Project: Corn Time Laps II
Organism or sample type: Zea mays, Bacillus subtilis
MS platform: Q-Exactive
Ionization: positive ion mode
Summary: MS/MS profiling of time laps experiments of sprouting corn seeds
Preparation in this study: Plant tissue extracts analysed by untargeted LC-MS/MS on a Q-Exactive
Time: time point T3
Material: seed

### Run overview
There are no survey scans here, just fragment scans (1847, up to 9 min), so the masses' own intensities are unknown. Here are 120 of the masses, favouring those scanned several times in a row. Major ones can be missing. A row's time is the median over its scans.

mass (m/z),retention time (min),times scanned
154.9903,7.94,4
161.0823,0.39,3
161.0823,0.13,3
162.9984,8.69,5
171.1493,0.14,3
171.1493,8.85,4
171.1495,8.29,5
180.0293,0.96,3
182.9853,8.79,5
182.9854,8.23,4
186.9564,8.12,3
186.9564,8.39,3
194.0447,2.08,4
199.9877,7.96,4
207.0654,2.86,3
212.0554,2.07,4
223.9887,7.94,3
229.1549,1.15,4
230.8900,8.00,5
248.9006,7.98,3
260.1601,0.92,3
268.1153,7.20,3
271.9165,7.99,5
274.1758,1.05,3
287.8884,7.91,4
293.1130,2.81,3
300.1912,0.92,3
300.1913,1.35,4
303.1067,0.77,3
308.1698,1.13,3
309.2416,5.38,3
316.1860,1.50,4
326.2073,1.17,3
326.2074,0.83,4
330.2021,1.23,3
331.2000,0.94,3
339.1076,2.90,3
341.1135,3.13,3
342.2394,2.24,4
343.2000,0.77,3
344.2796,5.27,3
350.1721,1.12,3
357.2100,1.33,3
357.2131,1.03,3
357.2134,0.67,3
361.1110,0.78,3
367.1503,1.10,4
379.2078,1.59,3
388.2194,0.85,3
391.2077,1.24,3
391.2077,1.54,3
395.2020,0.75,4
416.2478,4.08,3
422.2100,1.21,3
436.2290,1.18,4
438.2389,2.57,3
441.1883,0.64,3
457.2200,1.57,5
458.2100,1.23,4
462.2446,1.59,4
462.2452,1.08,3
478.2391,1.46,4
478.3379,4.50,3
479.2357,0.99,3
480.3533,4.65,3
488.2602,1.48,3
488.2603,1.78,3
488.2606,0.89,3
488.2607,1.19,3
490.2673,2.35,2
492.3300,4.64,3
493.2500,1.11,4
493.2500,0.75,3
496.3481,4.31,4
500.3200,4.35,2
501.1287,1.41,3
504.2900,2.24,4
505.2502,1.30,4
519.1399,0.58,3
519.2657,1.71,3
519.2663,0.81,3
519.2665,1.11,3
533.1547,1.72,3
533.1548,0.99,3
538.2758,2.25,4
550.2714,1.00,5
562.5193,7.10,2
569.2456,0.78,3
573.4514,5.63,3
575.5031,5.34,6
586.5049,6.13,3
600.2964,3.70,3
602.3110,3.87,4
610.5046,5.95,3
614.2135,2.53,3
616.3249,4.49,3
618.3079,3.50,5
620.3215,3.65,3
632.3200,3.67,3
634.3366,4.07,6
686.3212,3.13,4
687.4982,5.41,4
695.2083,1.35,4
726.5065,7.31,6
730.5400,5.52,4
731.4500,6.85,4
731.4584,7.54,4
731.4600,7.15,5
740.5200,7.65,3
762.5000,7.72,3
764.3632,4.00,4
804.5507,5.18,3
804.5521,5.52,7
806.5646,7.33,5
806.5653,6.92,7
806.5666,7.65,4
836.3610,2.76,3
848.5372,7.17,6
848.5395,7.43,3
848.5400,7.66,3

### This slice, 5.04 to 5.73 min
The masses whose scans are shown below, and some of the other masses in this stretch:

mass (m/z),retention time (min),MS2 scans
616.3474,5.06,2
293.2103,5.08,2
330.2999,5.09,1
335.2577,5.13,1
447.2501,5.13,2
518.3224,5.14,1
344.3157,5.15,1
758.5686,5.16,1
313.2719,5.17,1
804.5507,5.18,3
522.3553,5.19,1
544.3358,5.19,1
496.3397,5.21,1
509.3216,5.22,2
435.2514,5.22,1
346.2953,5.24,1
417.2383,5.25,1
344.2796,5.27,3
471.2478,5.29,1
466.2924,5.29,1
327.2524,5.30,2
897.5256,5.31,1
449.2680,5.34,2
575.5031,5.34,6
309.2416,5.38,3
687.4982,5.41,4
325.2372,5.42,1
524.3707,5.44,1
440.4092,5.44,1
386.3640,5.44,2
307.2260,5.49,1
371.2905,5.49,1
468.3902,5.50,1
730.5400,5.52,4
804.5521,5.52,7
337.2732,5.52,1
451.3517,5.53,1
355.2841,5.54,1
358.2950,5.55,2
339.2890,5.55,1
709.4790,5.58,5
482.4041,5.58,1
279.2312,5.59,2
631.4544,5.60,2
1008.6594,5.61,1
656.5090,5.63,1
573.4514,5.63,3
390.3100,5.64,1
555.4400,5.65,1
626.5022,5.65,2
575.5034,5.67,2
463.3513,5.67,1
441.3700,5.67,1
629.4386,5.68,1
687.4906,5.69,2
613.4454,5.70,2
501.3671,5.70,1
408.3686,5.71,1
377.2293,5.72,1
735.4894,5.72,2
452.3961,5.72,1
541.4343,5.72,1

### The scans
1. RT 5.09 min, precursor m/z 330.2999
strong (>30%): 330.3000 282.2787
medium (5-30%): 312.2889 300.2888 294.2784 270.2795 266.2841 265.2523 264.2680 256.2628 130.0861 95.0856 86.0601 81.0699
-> The ion is C19H40NO3+.
Assigned peaks:
  330.3000 precursor
  312.2889 C19H38NO2+
  300.2888 C18H38NO2+
  294.2784 C19H36NO+
  282.2787 C18H36NO+
  270.2795 C17H36NO+
  266.2841 C18H36N+
  265.2523 C18H33O+
  264.2680 C18H34N+
  256.2628 C16H34NO+
  130.0861 C6H12NO2+
  95.0856 C7H11+
  86.0601 C4H8NO+
  81.0699 C6H9+

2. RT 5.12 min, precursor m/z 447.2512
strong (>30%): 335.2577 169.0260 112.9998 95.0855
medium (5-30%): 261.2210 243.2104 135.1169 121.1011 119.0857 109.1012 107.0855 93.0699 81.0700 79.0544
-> Ion C22H40O7P+, likely [M+H]+ of C22H39O7P; structure open. Class: Glycerophospholipids.
Possible structures for C22H39O7P [M+H]+ (probability):
  11% CCC=CCC=CCC=CCCCCCCCC(=O)OCC(O)COP(=O)(O)OC (in silico)
  4% CCC=CCC=CCC=CCCCCCCCC(=O)OC(CO)COP(=O)(O)OC (in silico)
  85% not listed
Assigned peaks:
  335.2577 C21H35O3+
  261.2210 C18H29O+
  243.2104 C18H27+
  169.0260 C4H10O5P+
  135.1169 C10H15+
  121.1011 C9H13+
  119.0857 C9H11+
  112.9998 CH6O4P+
  109.1012 C8H13+
  107.0855 C8H11+
  95.0855 C7H11+
  93.0699 C7H9+
  81.0700 C6H9+
  79.0544 C6H7+

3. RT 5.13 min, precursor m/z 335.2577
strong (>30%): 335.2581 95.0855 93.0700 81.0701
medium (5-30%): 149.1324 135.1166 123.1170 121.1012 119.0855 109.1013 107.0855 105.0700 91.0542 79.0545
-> The ion is C21H35O3+.
Assigned peaks:
  335.2581 precursor
  149.1324 C11H17+
  135.1166 C10H15+
  123.1170 C9H15+
  121.1012 C9H13+
  119.0855 C9H11+
  109.1013 C8H13+
  107.0855 C8H11+
  105.0700 C8H9+
  95.0855 C7H11+
  93.0700 C7H9+
  91.0542 C7H7+
  81.0701 C6H9+
  79.0545 C6H7+

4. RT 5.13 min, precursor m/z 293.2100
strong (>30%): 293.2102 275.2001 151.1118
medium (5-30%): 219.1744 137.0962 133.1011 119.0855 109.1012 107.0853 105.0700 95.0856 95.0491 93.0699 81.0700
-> The ion is C18H29O3+.
Assigned peaks:
  293.2102 precursor
  275.2001 C18H27O2+
  219.1744 C15H23O+
  151.1118 C10H15O+
  137.0962 C9H13O+
  133.1011 C10H13+
  119.0855 C9H11+
  109.1012 C8H13+
  107.0853 C8H11+
  105.0700 C8H9+
  95.0856 C7H11+
  95.0491 C6H7O+
  93.0699 C7H9+
  81.0700 C6H9+

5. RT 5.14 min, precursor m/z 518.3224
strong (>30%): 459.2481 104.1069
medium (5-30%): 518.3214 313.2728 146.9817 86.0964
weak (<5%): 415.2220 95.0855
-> [M+Na]+ of LPC 16:0, C24H50NO7P; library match, given at the level the spectrum supports. Branching and the place of the chain on the backbone are not determined. (lysophosphatidylcholine).
Assigned peaks:
  518.3214 precursor
  459.2481 C21H41NaO7P+
  415.2220 C19H37NaO6P+
  313.2728 C19H37O3+
  146.9817 C2H5NaO4P+
  104.1069 C5H14NO+
  95.0855 C7H11+
  86.0964 C5H12N+

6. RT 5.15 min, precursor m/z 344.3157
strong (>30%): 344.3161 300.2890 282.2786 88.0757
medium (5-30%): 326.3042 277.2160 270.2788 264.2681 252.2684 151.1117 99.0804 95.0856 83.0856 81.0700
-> The ion is C20H42NO3+.
Assigned peaks:
  344.3161 precursor
  326.3042 C20H40NO2+
  300.2890 C18H38NO2+
  282.2786 C18H36NO+
  270.2788 C17H36NO+
  264.2681 C18H34N+
  252.2684 C17H34N+
  151.1117 C10H15O+
  99.0804 C6H11O+
  95.0856 C7H11+
  88.0757 C4H10NO+
  83.0856 C6H11+
  81.0700 C6H9+

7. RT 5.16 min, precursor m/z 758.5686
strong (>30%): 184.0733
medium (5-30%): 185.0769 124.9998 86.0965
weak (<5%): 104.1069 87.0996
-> Fragments are those of a phosphatidylcholine. Mass fits PC 34:2, C42H80NO8P, as [M+H]+. Only the total of carbons and double bonds is known.
Assigned peaks:
  184.0733 C5H15NO4P+
  124.9998 C2H6O4P+
  86.0965 C5H12N+

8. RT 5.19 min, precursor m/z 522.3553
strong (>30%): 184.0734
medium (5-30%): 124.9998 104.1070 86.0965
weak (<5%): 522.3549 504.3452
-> Lipid: LPC 18:1 (C26H52NO7P, [M+H]+). The chain is known only by its carbons and double bonds.
Assigned peaks:
  522.3549 precursor
  184.0734 C5H15NO4P+
  124.9998 C2H6O4P+
  104.1070 C5H14NO+
  86.0965 C5H12N+

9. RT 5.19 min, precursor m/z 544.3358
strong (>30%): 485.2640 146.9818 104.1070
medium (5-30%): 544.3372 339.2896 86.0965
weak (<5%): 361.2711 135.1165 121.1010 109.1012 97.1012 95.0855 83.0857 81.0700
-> Elutes with scan 8, and the two masses fit one molecule, C26H52NO7P, as [M+H]+ there and [M+Na]+ here. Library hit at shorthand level: LPC 18:1 | C26H52NO7P | [M+Na]+. Compound class: lysophosphatidylcholine.
Assigned peaks:
  544.3372 precursor
  485.2640 C23H43NaO7P+
  339.2896 C21H39O3+
  146.9818 C2H5NaO4P+
  135.1165 C10H15+
  109.1012 C8H13+
  104.1070 C5H14NO+
  97.1012 C7H13+
  95.0855 C7H11+
  86.0965 C5H12N+
  83.0857 C6H11+
  81.0700 C6H9+

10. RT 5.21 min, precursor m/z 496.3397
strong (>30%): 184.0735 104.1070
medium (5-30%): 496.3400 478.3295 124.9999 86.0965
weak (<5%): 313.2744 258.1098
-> Comes out with scan 5, and together they fit one molecule, C24H50NO7P, as [M+Na]+ there and [M+H]+ here. LPC 16:0, C24H50NO7P, [M+H]+; lysophosphatidylcholine by its class-specific fragments. Branching and the place of the chain on the backbone are not determined.
Assigned peaks:
  496.3400 precursor
  478.3295 C24H49NO6P+
  184.0735 C5H15NO4P+
  124.9999 C2H6O4P+
  104.1070 C5H14NO+
  86.0965 C5H12N+

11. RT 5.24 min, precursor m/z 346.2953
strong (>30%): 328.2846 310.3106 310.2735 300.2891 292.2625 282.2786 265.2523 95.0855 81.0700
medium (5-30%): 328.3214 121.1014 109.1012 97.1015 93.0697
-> Ion C19H40NO4+, likely [M+H]+ of C19H39NO4; structure open.
Possible structures for C19H39NO4 [M+H]+ (probability):
  51% N-[(2S,3S,4R)-1,3,4-trihydroxyoctadecan-2-yl]formamide, CCCCCCCCCCCCCCC(O)C(O)C(CO)NC=O
  49% not listed
Assigned peaks:
  328.2846 C19H38NO3+
  310.2735 C19H36NO2+
  300.2891 C18H38NO2+
  292.2625 C19H34NO+
  282.2786 C18H36NO+
  265.2523 C18H33O+
  121.1014 C9H13+
  109.1012 C8H13+
  97.1015 C7H13+
  95.0855 C7H11+
  93.0697 C7H9+
  81.0700 C6H9+

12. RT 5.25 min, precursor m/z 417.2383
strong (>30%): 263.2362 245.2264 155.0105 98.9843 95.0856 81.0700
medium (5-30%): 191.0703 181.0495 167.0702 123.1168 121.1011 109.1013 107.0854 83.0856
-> Ion formula probably C21H38O6P+.
Possible structures for C21H37O6P [M+H]+ (probability):
  43% CPA(18:2(9Z,12Z)/0:0), CCCCCC=CCC=CCCCCCCCC(=O)OCC1COP(=O)(O)O1
  57% not listed
Assigned peaks:
  263.2362 C18H31O+
  245.2264 C18H29+
  191.0703 C11H11O3+
  167.0702 C9H11O3+
  155.0105 C3H8O5P+
  123.1168 C9H15+
  121.1011 C9H13+
  109.1013 C8H13+
  107.0854 C8H11+
  98.9843 H4O4P+
  95.0856 C7H11+
  83.0856 C6H11+
  81.0700 C6H9+

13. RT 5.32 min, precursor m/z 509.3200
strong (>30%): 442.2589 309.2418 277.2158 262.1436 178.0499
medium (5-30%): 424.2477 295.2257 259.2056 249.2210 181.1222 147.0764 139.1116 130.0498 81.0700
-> By mass alone: 147.0764 C5H11N2O3+, 130.0498 C5H8NO3+, 81.0700 C6H9+. Tentative formulas, best first: C27H45N2O7+, score 0.09.

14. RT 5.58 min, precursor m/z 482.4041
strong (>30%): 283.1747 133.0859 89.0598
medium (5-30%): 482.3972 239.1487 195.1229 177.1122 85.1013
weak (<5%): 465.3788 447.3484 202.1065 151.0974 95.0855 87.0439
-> Ion C25H56NO7+, likely [M+NH4]+ of C25H52O7; structure open. Class: Organooxygen compounds.
Possible structures for C25H52O7 [M+NH4]+ (probability):
  27% CCCCCCCCCCCCCOCCOCCOCCOCCOCCOCCO
  8% CCCCCCCCCCCC(C)OCCOCCOCCOCCOCCOCCO (in silico)
  65% not listed
Assigned peaks:
  283.1747 C12H27O7+
  239.1487 C10H23O6+
  195.1229 C8H19O5+
  85.1013 C6H13+

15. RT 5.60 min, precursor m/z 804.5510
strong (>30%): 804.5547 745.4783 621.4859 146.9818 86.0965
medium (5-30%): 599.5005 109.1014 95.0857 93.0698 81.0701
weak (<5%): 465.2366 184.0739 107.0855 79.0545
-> A weak lead: PC 36:4, C44H80NO8P, [M+Na]+.
Assigned peaks:
  804.5547 precursor
  745.4783 C41H71NaO8P+
  465.2366 C23H39NaO6P+
  146.9818 C2H5NaO4P+
  109.1014 C8H13+
  95.0857 C7H11+
  93.0698 C7H9+
  86.0965 C5H12N+
  81.0701 C6H9+

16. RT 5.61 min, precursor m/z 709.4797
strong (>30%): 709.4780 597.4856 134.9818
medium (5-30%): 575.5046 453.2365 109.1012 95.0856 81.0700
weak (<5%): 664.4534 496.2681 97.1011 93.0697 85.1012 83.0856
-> Ion C38H71NaO8P+, likely [M+Na]+ of C38H71O8P; structure open. Class: Glycerophospholipids.
Assigned peaks:
  709.4780 precursor
  575.5046 C37H67O4+
  453.2365 C22H39NaO6P+
  134.9818 CH5NaO4P+
  109.1012 C8H13+
  95.0856 C7H11+
  85.1012 C6H13+
  83.0856 C6H11+
  81.0700 C6H9+

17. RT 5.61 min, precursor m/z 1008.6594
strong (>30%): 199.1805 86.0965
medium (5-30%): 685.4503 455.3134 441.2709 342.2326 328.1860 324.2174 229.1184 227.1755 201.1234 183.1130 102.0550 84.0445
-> Ion C51H90N7O13+, likely [M+H]+ of C51H89N7O13; structure open. Class: Peptidomimetics.
Assigned peaks:
  342.2326 C26H30+•
  328.1860 C15H26N3O5+
  229.1184 C10H17N2O4+
  227.1755 C12H23N2O2+
  201.1234 C9H17N2O3+
  199.1805 C11H23N2O+
  183.1130 C9H15N2O2+
  102.0550 C4H8NO2+
  86.0965 C5H12N+
  84.0445 C4H6NO+

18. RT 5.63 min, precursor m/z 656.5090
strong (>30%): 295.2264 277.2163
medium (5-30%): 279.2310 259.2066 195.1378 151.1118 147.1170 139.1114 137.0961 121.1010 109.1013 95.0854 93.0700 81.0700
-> Ion C37H70NO8+, likely [M+NH4]+ of C37H66O8; structure open. Class: Fatty Acyls.
Possible structures for C37H66O8 [M+NH4]+ (probability):
  14% Bullatalicin, CCCCCCCCCCC(O)C1CCC(C(O)CCC(O)C2CCC(CCCCCCCC(O)CC3=CC(C)OC3=O)O2)O1
  3% 10-Hydroxyasimicin, CCCCCCCCCCC(O)C1CCC(C2CCC(C(O)CCCCC(O)CCCCCC(O)CC3=CC(C)OC3=O)O2)O1
  3% Mucocin, CCCCCCCCCCC1OC(C(O)CCC(O)C2CCC(CCCCCCCC(O)CC3=CC(C)OC3=O)O2)CCC1O
  80% not listed
Assigned peaks:
  295.2264 C18H31O3+
  279.2310 C18H31O2+
  277.2163 C18H29O2+
  259.2066 C18H27O+
  195.1378 C12H19O2+
  151.1118 C10H15O+
  147.1170 C11H15+
  139.1114 C9H15O+
  137.0961 C9H13O+
  121.1010 C9H13+
  109.1013 C8H13+
  95.0854 C7H11+
  93.0700 C7H9+
  81.0700 C6H9+

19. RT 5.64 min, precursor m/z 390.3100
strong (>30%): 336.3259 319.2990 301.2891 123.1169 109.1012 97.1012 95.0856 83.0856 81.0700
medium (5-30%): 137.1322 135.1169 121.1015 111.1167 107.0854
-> By mass alone: 137.1322 C10H17+, 135.1169 C10H15+, 123.1169 C9H15+, 121.1015 C9H13+, 111.1167 C8H15+, 109.1012 C8H13+, 107.0854 C8H11+, 97.1012 C7H13+, 95.0856 C7H11+, 83.0856 C6H11+, 81.0700 C6H9+.

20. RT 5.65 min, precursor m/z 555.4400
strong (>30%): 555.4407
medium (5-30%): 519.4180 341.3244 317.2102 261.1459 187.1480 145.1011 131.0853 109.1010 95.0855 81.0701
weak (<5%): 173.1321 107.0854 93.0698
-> Ion formula probably C36H59O4+.
Assigned peaks:
  555.4407 precursor
  519.4180 C36H55O2+
  317.2102 C20H29O3+
  187.1480 C14H19+
  173.1321 C13H17+
  145.1011 C11H13+
  131.0853 C10H11+
  109.1010 C8H13+
  107.0854 C8H11+
  95.0855 C7H11+
  93.0698 C7H9+
  81.0701 C6H9+

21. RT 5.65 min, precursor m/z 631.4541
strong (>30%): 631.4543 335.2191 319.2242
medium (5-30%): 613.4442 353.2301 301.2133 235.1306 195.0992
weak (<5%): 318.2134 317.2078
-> Ion C36H64NaO7+, likely [M+Na]+ of C36H64O7; structure open. Class: Fatty Acyls.
Assigned peaks:
  631.4543 precursor
  613.4442 C36H62NaO6+
  353.2301 C18H34NaO5+
  335.2191 C18H32NaO4+
  319.2242 C18H32NaO3+
  301.2133 C18H30NaO2+
  235.1306 C12H20NaO3+
  195.0992 C9H16NaO3+

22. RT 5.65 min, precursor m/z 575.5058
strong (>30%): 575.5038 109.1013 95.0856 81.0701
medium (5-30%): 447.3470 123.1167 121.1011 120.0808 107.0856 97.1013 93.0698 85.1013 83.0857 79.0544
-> By mass alone: 123.1167 C9H15+, 121.1011 C9H13+, 120.0808 C8H10N+, 109.1013 C8H13+, 107.0856 C8H11+, 97.1013 C7H13+, 95.0856 C7H11+, 93.0698 C7H9+, 85.1013 C6H13+, 83.0857 C6H11+, 81.0701 C6H9+, 79.0544 C6H7+. Tentative formulas, best first: C37H67O4+, score 0.42.

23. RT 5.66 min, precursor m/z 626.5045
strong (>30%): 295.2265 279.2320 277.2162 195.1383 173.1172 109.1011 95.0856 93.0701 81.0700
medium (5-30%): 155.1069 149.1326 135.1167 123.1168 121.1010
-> By mass alone: 155.1069 C9H15O2+, 149.1326 C11H17+, 135.1167 C10H15+, 123.1168 C9H15+, 121.1010 C9H13+, 109.1011 C8H13+, 95.0856 C7H11+, 93.0701 C7H9+, 81.0700 C6H9+.

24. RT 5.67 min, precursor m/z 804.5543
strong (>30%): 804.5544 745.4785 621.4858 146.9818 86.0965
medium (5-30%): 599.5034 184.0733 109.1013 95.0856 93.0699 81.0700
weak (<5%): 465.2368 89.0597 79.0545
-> The ion is C46H79NO8P+. Class: Glycerophospholipids. A better scan would help confirm this.
Assigned peaks:
  804.5544 precursor
  745.4785 C43H70O8P+
  599.5034 C39H67O4+
  184.0733 C5H15NO4P+
  109.1013 C8H13+
  95.0856 C7H11+
  93.0699 C7H9+
  86.0965 C5H12N+
  81.0700 C6H9+
  79.0545 C6H7+

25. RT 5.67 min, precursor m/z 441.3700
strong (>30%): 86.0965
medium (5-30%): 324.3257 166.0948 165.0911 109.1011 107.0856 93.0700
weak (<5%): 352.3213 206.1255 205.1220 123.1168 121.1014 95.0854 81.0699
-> By mass alone: 109.1011 C8H13+, 107.0856 C8H11+, 93.0700 C7H9+, 86.0965 C5H12N+. Tentative formulas, best first: C25H49N2O4+, score 0.32.

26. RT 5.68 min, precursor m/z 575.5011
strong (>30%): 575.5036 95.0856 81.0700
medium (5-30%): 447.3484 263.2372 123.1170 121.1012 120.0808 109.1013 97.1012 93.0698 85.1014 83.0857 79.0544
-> Tentative formulas, best first: C37H67O4+, score 0.51. If C37H67O4+: assigned ions: 447.3484 C28H47O4+, 263.2372 C18H31O+, 123.1170 C9H15+, 121.1012 C9H13+, 109.1013 C8H13+, 97.1012 C7H13+, 95.0856 C7H11+, 93.0698 C7H9+, 85.1014 C6H13+, 83.0857 C6H11+, 81.0700 C6H9+, 79.0544 C6H7+.

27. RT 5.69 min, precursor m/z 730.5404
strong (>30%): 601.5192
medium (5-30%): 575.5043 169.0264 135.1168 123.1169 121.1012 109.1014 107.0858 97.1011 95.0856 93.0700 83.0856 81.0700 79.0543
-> Ion formula probably C40H77NO8P+. A better scan would help confirm this.
Assigned peaks:
  601.5192 C39H69O4+
  575.5043 C37H67O4+
  169.0264 C4H10O5P+
  135.1168 C10H15+
  123.1169 C9H15+
  121.1012 C9H13+
  109.1014 C8H13+
  107.0858 C8H11+
  97.1011 C7H13+
  95.0856 C7H11+
  93.0700 C7H9+
  83.0856 C6H11+
  81.0700 C6H9+
  79.0543 C6H7+

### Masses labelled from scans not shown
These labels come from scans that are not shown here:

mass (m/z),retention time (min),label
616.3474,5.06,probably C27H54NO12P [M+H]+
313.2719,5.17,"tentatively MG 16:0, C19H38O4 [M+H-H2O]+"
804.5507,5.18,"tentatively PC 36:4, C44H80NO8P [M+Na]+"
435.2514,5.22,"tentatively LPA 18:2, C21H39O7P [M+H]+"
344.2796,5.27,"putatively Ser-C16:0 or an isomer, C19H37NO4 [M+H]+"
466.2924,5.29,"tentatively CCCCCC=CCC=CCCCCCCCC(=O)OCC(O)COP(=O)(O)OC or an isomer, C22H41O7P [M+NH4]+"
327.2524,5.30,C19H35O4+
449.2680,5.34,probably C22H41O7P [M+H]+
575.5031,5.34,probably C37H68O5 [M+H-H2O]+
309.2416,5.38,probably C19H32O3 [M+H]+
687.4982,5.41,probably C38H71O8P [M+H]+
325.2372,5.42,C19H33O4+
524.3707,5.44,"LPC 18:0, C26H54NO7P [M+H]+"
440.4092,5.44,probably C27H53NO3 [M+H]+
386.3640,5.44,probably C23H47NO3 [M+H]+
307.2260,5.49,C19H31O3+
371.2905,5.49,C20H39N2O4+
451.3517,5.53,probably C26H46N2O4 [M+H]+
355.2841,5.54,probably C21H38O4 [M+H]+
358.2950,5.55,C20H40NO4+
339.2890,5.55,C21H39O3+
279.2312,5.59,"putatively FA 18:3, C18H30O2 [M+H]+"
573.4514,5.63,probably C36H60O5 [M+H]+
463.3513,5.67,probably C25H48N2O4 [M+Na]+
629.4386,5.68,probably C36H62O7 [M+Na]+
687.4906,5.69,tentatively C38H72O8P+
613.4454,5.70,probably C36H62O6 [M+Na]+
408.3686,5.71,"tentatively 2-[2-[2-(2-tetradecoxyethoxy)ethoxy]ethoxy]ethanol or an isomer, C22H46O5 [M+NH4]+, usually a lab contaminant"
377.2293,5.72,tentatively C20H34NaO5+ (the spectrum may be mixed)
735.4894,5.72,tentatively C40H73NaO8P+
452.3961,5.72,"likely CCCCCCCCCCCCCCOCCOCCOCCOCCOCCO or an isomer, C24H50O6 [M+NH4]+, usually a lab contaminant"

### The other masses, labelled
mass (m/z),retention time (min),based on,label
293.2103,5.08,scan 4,C18H29O3+
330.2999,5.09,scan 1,C19H40NO3+
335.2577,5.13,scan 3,C21H35O3+
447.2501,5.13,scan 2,probably C22H39O7P [M+H]+
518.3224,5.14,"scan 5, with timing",probably [M+Na]+ of the molecule that gives 496.3397 (LPC 16:0)
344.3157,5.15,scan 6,C20H42NO3+
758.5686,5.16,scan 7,"PC 34:2, C42H80NO8P [M+H]+"
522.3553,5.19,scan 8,"LPC 18:1, C26H52NO7P [M+H]+"
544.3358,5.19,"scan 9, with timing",probably [M+Na]+ of the molecule that gives 522.3553 (LPC 18:1)
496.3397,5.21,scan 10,"LPC 16:0, C24H50NO7P [M+H]+"
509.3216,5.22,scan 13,unassigned
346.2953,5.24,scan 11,probably C19H39NO4 [M+H]+
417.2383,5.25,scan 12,tentatively C21H38O6P+
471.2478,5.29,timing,probably [M+Na]+ of the molecule that gives 466.2924 (tentatively CCCCCC=CCC=CCCCCCCCC(=O)OCC(O)COP(=O)(O)OC or an isomer)
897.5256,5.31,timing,probably [2M+H]+ of the molecule that gives 466.2924 (tentatively CCCCCC=CCC=CCCCCCCCC(=O)OCC(O)COP(=O)(O)OC or an isomer)
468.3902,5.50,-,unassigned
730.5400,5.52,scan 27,tentatively C40H77NO8P+
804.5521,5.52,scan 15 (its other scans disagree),"tentatively PC 36:4, C44H80NO8P [M+Na]+"
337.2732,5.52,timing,probably [M+H-H2O]+ of the molecule that gives 355.2841 (C21H38O4)
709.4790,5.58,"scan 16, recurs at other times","probably C38H71O8P [M+Na]+ (perhaps background, or a peak's tail)"
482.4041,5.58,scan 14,probably C25H52O7 [M+NH4]+
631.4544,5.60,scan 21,probably C36H64O7 [M+Na]+
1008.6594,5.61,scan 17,probably C51H89N7O13 [M+H]+
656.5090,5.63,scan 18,probably C37H66O8 [M+NH4]+
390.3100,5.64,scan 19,unassigned
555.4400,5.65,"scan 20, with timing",probably [M+H-H2O]+ of the molecule that gives 573.4514 (C36H60O5)
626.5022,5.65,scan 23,unassigned
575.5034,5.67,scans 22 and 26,unassigned
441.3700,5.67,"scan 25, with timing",probably [M+H]+ of the molecule that gives 463.3513 (C25H48N2O4)
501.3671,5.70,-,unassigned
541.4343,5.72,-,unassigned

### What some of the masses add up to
- At 5.19 min, 2 masses probably come from one molecule, LPC 18:1 (C26H52NO7P): 522.3553 [M+H]+ and 544.3358 [M+Na]+.
- At 5.21 min, 2 masses probably come from one molecule, LPC 16:0 (C24H50NO7P): 496.3397 [M+H]+ and 518.3224 [M+Na]+.
- At 5.29 min, 3 masses probably come from one molecule, tentatively CCCCCC=CCC=CCCCCCCCC(=O)OCC(O)COP(=O)(O)OC or an isomer (C22H41O7P): 466.2924 [M+NH4]+, 471.2478 [M+Na]+ and 897.5256 [2M+H]+.
- At 5.54 min, 2 masses probably come from one molecule, C21H38O4: 355.2841 [M+H]+ and 337.2732 [M+H-H2O]+.
- At 5.63 min, 2 masses probably come from one molecule, C36H60O5: 573.4514 [M+H]+ and 555.4400 [M+H-H2O]+.
- At 5.67 min, 2 masses probably come from one molecule, C25H48N2O4: 463.3513 [M+Na]+ and 441.3700 [M+H]+.